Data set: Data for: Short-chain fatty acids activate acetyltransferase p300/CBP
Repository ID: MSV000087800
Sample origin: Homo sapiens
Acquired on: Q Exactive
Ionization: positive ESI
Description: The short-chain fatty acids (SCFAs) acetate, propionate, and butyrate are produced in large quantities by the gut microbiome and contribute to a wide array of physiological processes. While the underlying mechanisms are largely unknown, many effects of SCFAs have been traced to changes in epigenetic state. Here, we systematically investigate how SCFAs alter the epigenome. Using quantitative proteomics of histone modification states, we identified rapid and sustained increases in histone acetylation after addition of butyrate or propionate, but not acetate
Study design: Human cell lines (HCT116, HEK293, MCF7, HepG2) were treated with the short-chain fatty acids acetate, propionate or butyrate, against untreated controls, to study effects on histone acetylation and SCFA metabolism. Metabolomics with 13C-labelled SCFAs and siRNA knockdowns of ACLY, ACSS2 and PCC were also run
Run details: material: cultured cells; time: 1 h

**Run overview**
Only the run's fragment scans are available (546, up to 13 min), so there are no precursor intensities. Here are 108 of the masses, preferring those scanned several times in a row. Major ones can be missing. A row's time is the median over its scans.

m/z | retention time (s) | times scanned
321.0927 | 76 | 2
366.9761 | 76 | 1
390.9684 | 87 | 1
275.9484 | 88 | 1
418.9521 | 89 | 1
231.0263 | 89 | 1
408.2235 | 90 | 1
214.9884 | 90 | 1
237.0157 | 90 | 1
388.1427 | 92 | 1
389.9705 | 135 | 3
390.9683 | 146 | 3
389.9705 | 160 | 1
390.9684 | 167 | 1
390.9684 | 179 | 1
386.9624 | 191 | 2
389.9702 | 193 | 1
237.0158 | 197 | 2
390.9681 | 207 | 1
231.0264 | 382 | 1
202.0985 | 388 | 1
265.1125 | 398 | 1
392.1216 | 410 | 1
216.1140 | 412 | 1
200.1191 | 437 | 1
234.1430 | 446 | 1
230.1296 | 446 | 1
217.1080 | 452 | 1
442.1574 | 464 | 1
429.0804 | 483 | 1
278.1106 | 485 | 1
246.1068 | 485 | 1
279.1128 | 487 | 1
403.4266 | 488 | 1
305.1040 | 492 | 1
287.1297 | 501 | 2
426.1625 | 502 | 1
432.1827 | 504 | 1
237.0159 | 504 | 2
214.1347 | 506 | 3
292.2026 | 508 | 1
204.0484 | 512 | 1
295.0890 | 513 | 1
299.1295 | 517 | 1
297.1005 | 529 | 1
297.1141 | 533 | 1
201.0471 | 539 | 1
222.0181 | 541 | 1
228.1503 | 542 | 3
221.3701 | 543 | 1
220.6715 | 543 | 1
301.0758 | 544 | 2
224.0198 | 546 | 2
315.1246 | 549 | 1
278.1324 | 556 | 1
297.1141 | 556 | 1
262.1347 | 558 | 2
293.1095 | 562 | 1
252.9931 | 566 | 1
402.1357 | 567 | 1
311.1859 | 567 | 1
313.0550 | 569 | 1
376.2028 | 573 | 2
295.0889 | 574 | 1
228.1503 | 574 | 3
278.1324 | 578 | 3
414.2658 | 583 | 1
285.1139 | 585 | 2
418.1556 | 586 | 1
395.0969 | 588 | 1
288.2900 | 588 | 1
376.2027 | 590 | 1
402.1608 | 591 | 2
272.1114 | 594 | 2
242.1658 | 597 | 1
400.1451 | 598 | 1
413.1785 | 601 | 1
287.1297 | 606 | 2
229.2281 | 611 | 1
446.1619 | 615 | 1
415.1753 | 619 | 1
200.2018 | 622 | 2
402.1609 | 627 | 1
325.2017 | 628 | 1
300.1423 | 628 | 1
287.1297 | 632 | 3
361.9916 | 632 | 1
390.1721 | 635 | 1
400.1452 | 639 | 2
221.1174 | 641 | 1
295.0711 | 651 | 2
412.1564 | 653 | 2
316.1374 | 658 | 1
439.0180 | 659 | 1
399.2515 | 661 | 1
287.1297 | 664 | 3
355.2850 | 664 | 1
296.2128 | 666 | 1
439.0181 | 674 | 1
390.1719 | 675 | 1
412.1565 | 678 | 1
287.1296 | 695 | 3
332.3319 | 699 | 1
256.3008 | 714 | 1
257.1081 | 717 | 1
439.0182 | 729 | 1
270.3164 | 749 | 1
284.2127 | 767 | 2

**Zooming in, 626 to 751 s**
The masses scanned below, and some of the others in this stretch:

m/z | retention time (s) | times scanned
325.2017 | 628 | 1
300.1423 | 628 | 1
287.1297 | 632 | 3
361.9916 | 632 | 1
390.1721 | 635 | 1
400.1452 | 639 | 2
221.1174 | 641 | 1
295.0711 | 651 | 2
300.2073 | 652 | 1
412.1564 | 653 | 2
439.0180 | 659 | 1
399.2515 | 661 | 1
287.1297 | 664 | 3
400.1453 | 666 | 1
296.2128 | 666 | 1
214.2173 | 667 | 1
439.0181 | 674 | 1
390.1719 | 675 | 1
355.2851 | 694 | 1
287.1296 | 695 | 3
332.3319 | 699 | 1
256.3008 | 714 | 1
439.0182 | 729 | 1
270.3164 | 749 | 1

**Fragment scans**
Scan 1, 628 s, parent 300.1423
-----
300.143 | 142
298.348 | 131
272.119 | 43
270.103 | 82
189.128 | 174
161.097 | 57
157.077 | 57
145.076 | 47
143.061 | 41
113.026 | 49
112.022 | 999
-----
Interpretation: Tentative formulas, best first: C18H22NOS+ 0.57. If right, neutral C18H21NOS, [M+H]+. Assuming C18H22NOS+: assigned ions: 189.128 C13H17O+, 161.097 C11H13O+, 112.022 C5H6NS+. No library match.

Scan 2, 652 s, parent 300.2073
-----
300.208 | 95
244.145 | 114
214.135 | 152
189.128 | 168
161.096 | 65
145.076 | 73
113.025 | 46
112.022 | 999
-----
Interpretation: Neutral losses: C4H8 to 244.145. Fragments with one fitting formula: 161.096 C11H13O+, 145.076 C9H9N2+. Formula: undetermined. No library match.

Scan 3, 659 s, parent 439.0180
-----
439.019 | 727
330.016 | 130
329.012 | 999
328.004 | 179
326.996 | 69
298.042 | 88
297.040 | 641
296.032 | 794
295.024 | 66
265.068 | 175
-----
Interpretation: Tentative formulas, best first: C19H11N4O5S2+ 0.20. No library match.

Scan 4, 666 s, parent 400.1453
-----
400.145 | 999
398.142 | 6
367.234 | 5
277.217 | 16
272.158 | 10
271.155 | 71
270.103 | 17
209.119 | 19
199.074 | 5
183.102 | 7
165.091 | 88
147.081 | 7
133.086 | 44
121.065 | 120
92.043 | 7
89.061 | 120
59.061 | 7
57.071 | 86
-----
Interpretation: Fragments with one fitting formula: 133.086 C6H13O3+, 121.065 C8H9O+. Formula: undetermined. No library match.

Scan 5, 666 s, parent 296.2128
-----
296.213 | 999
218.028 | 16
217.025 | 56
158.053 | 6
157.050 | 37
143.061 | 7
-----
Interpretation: Fragments with one fitting formula: 143.061 C9H7N2+. Formula: undetermined. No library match.

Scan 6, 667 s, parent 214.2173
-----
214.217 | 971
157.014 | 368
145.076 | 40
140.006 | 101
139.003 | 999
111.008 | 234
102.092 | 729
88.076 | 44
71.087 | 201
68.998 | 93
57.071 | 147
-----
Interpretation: C13H28NO+; most likely C13H27NO as [M+H]+. No structure assigned.

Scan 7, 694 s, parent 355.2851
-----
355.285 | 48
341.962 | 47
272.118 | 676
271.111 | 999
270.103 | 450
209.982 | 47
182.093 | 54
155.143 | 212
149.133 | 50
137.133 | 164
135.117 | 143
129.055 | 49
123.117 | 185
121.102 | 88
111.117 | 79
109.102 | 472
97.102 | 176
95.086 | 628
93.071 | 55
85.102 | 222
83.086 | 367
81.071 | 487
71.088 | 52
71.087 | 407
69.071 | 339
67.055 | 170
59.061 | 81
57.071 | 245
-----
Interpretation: Composition C21H39O4+; not identified further. A better scan would help confirm this.
Annotated peaks:
- 57.071 C4H9+
- 67.055 C5H7+
- 69.071 C5H9+
- 71.087 C5H11+
- 81.071 C6H9+
- 83.086 C6H11+
- 85.102 C6H13+
- 93.071 C7H9+
- 95.086 C7H11+
- 97.102 C7H13+
- 109.102 C8H13+
- 111.117 C8H15+
- 121.102 C9H13+
- 123.117 C9H15+
- 129.055 C6H9O3+
- 135.117 C10H15+
- 137.133 C10H17+
- 149.133 C11H17+
- 155.143 C10H19O+
- 355.285 precursor

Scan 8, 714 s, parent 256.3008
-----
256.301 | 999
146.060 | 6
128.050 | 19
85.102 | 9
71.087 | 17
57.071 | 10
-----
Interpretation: Composition C17H38N+; not identified further. Class: Organonitrogen compounds.
Annotated peaks:
- 57.071 C4H9+ (C13H29N lost)
- 71.087 C5H11+ (C12H27N lost)
- 85.102 C6H13+ (C11H25N lost)
- 256.301 precursor

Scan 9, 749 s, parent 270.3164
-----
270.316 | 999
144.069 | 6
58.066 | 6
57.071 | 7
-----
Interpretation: Composition C18H40N+; not identified further. Class: Organonitrogen compounds. A better scan would help confirm this.
Annotated peaks:
- 57.071 C4H9+
- 58.066 C3H8N+
- 270.316 precursor

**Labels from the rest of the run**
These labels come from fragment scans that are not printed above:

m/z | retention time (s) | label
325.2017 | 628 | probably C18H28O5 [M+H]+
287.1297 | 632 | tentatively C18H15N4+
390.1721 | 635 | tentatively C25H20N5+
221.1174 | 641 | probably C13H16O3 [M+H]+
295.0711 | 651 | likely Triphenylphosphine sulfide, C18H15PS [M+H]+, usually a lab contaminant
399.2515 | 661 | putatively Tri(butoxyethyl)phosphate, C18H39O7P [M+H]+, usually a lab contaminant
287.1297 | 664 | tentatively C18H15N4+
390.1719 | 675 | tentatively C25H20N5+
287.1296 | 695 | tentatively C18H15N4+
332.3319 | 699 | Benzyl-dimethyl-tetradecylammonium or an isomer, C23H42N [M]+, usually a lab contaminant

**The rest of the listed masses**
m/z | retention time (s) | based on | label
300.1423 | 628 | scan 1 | unknown
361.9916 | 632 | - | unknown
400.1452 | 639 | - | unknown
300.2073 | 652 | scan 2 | unknown
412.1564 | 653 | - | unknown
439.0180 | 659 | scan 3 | unknown
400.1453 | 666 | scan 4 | unknown
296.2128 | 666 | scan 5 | unknown
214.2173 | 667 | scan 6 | probably C13H27NO [M+H]+
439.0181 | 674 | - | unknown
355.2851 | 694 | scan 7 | probably C21H39O4+
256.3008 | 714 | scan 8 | C17H38N+
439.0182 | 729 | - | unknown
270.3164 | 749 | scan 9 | probably C18H40N+